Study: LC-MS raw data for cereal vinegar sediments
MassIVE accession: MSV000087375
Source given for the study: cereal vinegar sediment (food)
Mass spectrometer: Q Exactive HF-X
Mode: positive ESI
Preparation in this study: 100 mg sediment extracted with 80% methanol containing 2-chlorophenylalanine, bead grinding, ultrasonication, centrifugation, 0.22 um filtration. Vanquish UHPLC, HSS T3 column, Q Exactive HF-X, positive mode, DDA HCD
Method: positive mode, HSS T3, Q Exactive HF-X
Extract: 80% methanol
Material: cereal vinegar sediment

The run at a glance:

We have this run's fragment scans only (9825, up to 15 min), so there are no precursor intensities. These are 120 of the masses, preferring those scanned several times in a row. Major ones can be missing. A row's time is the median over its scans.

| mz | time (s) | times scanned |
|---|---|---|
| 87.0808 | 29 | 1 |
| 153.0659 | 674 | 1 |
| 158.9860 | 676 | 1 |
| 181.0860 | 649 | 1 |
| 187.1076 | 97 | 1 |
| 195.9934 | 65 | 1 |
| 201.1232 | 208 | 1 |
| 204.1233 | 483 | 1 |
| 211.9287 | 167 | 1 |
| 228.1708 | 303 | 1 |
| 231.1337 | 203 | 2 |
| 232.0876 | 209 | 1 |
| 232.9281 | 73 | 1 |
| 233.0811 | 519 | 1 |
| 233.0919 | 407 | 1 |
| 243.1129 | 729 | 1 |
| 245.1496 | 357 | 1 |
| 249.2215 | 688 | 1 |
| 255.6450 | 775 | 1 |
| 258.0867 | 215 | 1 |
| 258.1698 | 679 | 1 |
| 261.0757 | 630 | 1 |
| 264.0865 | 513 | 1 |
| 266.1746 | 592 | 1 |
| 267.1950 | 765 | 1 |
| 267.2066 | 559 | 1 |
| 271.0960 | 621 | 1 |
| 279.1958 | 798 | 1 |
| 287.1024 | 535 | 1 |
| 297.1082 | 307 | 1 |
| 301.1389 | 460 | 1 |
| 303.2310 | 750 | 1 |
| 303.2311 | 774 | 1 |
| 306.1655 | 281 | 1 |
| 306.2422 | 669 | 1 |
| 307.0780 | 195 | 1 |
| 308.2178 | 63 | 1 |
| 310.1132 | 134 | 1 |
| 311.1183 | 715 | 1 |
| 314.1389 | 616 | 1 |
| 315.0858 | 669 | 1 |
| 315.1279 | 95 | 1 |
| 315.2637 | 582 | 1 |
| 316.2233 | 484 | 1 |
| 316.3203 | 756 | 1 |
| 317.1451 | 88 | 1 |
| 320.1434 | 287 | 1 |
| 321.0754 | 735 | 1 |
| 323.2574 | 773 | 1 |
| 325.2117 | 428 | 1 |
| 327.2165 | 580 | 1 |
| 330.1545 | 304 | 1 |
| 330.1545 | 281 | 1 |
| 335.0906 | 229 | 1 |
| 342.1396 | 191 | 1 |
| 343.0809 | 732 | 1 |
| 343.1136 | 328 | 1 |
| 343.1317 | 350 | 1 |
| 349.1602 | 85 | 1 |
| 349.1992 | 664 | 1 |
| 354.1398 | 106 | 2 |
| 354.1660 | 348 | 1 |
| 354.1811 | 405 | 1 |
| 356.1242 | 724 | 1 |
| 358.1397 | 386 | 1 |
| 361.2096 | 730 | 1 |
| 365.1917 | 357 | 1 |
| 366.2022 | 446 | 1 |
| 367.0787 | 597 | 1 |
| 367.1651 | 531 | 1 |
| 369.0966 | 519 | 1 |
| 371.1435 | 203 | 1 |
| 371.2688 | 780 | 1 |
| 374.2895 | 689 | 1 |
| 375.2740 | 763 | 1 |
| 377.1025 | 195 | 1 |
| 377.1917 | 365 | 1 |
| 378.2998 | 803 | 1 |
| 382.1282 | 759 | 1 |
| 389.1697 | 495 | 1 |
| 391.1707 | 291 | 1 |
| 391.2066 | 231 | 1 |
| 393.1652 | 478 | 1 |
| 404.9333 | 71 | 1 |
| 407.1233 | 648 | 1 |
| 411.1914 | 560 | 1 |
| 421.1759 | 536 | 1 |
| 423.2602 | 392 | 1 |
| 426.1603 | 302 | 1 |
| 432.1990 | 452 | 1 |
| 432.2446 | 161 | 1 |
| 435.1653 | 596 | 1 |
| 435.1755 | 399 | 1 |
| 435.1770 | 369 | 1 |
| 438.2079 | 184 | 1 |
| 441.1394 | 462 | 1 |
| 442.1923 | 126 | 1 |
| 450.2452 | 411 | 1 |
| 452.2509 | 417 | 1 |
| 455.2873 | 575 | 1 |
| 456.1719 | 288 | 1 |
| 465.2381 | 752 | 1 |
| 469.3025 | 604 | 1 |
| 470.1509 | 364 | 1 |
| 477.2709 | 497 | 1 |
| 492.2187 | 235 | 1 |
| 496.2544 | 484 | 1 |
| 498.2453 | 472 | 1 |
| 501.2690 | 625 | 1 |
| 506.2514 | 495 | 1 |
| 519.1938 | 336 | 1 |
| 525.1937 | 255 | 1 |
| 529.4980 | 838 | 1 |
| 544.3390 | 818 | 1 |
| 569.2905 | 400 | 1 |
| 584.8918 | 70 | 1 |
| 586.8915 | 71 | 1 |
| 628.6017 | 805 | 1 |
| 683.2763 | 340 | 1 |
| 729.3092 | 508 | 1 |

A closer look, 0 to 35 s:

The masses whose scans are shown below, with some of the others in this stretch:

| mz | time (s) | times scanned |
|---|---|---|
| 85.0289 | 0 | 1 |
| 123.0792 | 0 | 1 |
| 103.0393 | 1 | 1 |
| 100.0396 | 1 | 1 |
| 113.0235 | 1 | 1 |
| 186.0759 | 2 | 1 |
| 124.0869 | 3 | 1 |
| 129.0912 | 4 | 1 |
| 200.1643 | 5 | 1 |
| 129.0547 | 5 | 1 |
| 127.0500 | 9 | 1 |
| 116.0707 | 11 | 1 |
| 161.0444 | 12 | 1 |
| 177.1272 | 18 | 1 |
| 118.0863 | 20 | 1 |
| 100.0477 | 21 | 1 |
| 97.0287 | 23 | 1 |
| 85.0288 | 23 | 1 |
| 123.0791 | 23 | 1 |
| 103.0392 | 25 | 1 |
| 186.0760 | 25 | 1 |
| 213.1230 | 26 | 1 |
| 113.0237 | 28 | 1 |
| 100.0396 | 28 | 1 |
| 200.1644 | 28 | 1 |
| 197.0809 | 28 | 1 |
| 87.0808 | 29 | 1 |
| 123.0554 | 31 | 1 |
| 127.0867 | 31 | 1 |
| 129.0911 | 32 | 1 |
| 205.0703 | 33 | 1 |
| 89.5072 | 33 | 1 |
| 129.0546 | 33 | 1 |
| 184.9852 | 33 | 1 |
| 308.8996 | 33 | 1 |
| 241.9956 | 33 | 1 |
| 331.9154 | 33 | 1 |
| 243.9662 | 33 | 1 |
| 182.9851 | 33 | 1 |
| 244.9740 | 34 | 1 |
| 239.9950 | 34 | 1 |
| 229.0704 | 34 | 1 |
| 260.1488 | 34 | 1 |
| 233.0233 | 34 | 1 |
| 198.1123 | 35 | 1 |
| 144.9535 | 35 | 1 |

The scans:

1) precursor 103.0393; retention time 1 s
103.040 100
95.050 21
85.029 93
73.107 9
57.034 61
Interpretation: C4H7O3+; most likely C4H6O3 as [M+H]+. No structure assigned. Estimated probability 0.90.
Candidates for C4H6O3 [M+H]+, with the chance of each:
13% Acetoacetic acid, CC(=O)CC(=O)O
9% Succinic acid semialdehyde, O=CCCC(=O)O
78% something else

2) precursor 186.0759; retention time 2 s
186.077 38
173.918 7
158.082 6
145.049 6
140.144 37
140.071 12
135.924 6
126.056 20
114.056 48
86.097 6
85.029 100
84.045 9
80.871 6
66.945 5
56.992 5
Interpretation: Composition C8H12NO4+; not identified further. Estimated probability 0.99.

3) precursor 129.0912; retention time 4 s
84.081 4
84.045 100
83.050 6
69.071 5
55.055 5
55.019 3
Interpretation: Composition C7H13O2+; not identified further. Some main peaks are unassigned, so the spectrum may be mixed.

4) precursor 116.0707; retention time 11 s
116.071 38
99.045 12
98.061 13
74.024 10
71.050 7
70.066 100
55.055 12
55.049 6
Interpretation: Composition C5H10NO2+; not identified further. Estimated probability 1.00.

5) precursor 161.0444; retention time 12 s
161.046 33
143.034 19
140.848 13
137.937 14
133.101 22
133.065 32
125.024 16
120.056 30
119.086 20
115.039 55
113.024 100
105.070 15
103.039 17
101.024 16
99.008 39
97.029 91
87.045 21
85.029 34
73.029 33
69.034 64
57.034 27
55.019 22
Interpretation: Composition C6H9O5+; not identified further. Estimated probability 1.00.

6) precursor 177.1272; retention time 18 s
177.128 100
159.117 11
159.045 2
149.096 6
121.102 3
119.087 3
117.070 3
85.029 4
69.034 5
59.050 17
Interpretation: Composition C12H17O+; not identified further. Estimated probability 1.00.

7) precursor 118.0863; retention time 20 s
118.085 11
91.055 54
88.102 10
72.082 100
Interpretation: Composition C5H12NO2+; not identified further. Estimated probability 1.00.

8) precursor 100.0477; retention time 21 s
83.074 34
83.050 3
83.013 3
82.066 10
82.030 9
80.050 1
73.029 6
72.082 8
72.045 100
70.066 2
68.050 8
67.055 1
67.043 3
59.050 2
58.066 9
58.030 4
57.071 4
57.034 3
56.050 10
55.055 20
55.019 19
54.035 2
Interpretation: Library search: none. No confident formula.

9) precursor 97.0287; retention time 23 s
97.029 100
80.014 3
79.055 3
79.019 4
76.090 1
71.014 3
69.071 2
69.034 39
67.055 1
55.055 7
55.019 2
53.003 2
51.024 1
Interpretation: Composition C5H5O2+; not identified further. Estimated probability 1.00.

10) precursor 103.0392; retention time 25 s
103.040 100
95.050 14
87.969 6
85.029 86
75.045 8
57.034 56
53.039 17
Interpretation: C4H7O3+; most likely C4H6O3 as [M+H]+. No structure assigned. Estimated probability 0.96.
Candidates for C4H6O3 [M+H]+, with the chance of each:
12% 2-Oxobutyric acid, CCC(=O)C(=O)O
10% 3-hydroxy-2-methoxyprop-2-enal, COC(C=O)=CO
5% Methyl pyruvate, COC(=O)C(C)=O
4% Acetoacetic acid, CC(=O)CC(=O)O
69% something else

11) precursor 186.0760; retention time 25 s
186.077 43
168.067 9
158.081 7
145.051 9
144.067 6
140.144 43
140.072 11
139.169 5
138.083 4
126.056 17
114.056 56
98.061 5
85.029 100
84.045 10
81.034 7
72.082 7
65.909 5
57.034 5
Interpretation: Composition C8H12NO4+; not identified further. Estimated probability 0.99.

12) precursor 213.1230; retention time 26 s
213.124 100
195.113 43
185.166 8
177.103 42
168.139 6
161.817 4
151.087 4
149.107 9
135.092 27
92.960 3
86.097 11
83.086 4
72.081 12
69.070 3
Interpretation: C10H17N2O3+; most likely C10H16N2O3 as [M+H]+. No structure assigned. Estimated probability 0.95.
Candidates for C10H16N2O3 [M+H]+, with the chance of each:
8% Cc1cnc(C)c(CC(O)C(O)CO)n1 (in silico)
7% 4-(5,6-dimethylpyrazin-2-yl)butane-1,2,3-triol, Cc1ncc(CC(O)C(O)CO)nc1C
4% Cc1cnc(CC(O)C(O)CO)c(C)n1 (in silico)
81% something else

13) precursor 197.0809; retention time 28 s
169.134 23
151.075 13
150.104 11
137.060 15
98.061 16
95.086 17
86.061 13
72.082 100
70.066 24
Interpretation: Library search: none. No confident formula. Mass differences fit C2H4O2 to 137.060. Low-mass fragments fit 95.086 C7H11+, 86.061 C4H8NO+.

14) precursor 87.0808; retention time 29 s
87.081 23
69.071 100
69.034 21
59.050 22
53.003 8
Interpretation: C5H11O+; most likely C5H10O as [M+H]+. No structure assigned. Estimated probability 0.98.
Candidates for C5H10O [M+H]+, with the chance of each:
17% Cyclopentanol, OC1CCCC1
5% 2-Methyltetrahydrofuran, CC1CCCO1
4% Isoprenol, C=C(C)CCO
3% Tetrahydropyran, C1CCOCC1
71% something else

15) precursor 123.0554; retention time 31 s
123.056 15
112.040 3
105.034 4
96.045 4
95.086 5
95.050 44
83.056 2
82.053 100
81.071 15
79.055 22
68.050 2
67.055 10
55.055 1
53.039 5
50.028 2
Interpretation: Composition C6H7N2O+; not identified further. Estimated probability 0.95.

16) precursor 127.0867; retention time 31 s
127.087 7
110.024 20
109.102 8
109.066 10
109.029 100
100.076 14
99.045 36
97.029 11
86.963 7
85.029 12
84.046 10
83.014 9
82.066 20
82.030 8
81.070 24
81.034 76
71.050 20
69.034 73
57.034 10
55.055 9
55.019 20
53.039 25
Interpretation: C6H11N2O+; most likely C6H10N2O as [M+H]+. No structure assigned. Estimated probability 0.84.

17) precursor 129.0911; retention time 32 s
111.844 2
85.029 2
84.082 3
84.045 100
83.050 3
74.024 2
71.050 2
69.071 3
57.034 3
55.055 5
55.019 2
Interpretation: Ion formula probably C7H13O2+. The call may need more than this one scan. Some main peaks are unassigned, so the spectrum may be mixed.

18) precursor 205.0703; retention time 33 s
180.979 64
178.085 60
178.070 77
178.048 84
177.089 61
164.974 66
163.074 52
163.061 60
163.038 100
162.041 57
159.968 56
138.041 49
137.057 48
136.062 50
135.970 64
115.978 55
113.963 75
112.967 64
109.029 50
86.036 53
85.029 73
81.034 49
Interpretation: Ion formula probably C8H13O6+. The call may need more than this one scan.

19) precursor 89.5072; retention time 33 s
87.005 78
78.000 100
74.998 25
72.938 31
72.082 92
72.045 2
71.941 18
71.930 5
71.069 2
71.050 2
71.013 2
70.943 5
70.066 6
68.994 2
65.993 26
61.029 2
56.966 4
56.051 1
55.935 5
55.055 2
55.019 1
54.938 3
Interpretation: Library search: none. No confident formula.

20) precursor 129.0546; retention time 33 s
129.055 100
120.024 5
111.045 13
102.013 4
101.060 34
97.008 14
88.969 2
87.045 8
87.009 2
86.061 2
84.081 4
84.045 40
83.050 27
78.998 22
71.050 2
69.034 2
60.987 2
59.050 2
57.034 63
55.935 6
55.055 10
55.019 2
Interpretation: Composition C6H9O3+; not identified further. Estimated probability 0.99.

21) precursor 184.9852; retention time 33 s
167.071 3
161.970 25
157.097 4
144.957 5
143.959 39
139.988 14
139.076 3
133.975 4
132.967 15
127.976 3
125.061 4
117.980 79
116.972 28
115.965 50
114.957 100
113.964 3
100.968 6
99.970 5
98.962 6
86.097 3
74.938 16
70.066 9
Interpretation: Likely inorganic or metal-containing ion. Estimated probability 0.80.

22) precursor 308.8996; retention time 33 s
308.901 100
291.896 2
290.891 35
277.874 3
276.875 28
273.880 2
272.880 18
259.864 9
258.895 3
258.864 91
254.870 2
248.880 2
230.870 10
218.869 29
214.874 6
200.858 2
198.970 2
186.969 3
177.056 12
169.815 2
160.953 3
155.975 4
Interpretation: Likely inorganic or metal-containing ion. Estimated probability 0.80.

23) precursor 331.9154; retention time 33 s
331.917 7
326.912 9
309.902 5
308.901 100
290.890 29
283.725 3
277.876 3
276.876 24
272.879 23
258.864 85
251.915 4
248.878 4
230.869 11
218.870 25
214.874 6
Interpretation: Likely inorganic or metal-containing ion. Estimated probability 0.80.

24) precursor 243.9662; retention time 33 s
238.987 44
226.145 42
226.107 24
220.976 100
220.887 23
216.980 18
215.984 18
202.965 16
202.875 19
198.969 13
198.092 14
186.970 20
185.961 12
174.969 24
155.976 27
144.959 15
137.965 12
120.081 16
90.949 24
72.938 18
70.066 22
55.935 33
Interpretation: Likely inorganic or metal-containing ion. Estimated probability 0.80.

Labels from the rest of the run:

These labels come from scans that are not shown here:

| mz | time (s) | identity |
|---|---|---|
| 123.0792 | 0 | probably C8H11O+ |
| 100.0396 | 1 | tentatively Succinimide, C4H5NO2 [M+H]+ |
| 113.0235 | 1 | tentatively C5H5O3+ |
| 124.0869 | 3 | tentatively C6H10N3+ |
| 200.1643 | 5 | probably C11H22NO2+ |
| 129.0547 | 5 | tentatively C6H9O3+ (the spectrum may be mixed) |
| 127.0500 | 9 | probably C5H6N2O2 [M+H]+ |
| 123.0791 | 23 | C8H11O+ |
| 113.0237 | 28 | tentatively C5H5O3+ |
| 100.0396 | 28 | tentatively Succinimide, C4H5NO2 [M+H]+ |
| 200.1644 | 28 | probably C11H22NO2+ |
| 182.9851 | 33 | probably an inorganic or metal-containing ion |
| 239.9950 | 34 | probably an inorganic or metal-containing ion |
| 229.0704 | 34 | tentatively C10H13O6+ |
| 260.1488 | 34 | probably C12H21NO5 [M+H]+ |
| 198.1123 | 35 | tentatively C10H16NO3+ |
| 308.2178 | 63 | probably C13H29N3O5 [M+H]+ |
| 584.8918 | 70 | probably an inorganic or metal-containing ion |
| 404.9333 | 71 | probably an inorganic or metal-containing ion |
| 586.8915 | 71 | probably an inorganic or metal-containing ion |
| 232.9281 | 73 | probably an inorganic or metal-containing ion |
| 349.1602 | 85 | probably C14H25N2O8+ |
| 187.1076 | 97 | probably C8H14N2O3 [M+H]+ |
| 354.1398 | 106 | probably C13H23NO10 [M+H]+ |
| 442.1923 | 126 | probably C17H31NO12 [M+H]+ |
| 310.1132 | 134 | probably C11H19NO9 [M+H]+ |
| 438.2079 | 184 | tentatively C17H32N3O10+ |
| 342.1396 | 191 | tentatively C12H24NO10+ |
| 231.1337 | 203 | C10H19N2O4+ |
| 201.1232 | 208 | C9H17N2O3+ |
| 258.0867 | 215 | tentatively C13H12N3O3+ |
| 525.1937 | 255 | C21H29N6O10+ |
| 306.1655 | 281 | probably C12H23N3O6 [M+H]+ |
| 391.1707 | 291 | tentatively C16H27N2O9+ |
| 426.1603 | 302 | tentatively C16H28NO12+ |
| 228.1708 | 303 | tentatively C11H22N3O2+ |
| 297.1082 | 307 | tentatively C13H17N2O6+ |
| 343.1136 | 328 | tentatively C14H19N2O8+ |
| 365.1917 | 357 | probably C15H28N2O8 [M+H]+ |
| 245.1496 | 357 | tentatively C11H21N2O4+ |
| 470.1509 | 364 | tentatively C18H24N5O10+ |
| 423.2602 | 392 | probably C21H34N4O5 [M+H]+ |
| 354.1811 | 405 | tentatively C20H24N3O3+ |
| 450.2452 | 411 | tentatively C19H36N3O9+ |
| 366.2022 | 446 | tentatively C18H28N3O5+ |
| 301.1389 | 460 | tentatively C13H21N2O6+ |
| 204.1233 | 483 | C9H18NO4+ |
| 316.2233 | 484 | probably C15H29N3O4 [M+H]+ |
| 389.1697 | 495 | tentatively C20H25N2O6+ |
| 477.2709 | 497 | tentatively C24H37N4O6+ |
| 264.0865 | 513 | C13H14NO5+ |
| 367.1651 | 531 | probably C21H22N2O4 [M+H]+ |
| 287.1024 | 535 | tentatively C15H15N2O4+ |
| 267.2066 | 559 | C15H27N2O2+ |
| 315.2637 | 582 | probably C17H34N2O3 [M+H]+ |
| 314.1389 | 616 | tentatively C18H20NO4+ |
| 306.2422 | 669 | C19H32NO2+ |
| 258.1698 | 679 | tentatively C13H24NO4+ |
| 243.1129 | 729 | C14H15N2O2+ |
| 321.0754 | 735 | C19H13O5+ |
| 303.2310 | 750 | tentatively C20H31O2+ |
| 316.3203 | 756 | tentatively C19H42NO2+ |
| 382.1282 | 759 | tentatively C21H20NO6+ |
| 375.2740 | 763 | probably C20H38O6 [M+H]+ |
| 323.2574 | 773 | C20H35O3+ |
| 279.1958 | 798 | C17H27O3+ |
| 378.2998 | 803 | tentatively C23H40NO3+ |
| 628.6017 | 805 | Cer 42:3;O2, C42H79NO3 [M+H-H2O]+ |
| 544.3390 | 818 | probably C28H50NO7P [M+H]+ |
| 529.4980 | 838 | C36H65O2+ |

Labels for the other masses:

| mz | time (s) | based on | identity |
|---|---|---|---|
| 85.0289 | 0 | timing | probably [M+H-H2O]+ of the molecule that gives 103.0393 (C4H6O3) |
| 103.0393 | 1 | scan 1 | probably C4H6O3 [M+H]+ |
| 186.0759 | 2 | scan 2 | C8H12NO4+ |
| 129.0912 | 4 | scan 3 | probably C7H13O2+ (the spectrum may be mixed) |
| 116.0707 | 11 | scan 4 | C5H10NO2+ |
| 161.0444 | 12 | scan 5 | C6H9O5+ |
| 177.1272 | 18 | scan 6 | C12H17O+ |
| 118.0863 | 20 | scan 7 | C5H12NO2+ |
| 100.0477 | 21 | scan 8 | unlabelled |
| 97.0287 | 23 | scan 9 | C5H5O2+ |
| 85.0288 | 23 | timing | probably [M+H-H2O]+ of the molecule that gives 103.0392 (C4H6O3) |
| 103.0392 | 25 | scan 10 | probably C4H6O3 [M+H]+ |
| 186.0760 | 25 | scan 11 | C8H12NO4+ |
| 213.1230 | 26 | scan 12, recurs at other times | probably C10H16N2O3 [M+H]+ (perhaps background, or a peak's tail) |
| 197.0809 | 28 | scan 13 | unlabelled |
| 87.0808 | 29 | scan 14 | probably C5H10O [M+H]+ |
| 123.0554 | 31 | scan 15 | C6H7N2O+ |
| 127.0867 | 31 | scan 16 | probably C6H10N2O [M+H]+ |
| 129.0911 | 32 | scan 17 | tentatively C7H13O2+ (the spectrum may be mixed) |
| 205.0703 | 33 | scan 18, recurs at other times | tentatively C8H13O6+ (perhaps background, or a peak's tail) |
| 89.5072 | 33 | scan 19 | unlabelled |
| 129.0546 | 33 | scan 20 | C6H9O3+ |
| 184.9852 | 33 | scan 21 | probably an inorganic or metal-containing ion |
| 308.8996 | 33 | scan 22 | probably an inorganic or metal-containing ion |
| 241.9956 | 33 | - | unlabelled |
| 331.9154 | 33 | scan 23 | probably an inorganic or metal-containing ion |
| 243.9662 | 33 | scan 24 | probably an inorganic or metal-containing ion |
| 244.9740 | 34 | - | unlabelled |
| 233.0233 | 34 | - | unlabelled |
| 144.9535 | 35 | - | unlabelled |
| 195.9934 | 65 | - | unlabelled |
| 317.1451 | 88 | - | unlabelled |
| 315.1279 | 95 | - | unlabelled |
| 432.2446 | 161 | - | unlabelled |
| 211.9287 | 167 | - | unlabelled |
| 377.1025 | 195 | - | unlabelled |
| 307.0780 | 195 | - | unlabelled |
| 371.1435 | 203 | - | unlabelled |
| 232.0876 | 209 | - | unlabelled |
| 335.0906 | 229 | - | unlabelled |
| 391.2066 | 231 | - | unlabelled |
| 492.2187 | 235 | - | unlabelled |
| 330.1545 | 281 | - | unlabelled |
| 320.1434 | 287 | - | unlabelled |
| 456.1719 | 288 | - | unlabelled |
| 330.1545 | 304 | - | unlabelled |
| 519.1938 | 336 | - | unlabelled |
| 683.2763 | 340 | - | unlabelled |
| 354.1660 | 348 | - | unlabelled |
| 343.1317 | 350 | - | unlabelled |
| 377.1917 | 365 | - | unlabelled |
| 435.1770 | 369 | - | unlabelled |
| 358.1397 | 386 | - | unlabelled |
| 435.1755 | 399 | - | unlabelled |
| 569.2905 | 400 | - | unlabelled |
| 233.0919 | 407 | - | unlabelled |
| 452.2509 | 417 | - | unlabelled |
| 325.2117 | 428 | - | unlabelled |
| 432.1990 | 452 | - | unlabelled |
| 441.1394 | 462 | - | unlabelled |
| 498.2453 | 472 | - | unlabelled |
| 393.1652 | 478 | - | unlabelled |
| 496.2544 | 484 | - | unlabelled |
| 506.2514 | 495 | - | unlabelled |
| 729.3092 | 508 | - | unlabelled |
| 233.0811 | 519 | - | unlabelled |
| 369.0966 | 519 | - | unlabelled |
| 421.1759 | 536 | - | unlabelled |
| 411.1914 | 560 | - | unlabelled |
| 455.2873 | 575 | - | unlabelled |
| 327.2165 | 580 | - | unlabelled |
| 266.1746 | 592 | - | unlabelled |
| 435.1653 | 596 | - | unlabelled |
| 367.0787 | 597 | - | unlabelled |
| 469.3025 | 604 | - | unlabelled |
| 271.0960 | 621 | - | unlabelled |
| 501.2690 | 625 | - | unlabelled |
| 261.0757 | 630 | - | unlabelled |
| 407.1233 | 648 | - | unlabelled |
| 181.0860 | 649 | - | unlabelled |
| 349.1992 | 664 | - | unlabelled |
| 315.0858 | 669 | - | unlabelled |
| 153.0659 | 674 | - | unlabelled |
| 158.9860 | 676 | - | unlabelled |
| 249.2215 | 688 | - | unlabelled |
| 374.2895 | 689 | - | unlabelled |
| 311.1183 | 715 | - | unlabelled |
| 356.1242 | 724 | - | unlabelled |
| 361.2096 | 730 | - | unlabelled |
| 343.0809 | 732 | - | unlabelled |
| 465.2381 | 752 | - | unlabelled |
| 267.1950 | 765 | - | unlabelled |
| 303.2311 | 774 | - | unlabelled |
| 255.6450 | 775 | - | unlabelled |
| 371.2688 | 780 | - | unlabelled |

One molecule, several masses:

- At 1 s, 2 masses probably come from one molecule, C4H6O3: 103.0393 [M+H]+ and 85.0289 [M+H-H2O]+.
- At 25 s, 2 masses probably come from one molecule, C4H6O3: 103.0392 [M+H]+ and 85.0288 [M+H-H2O]+.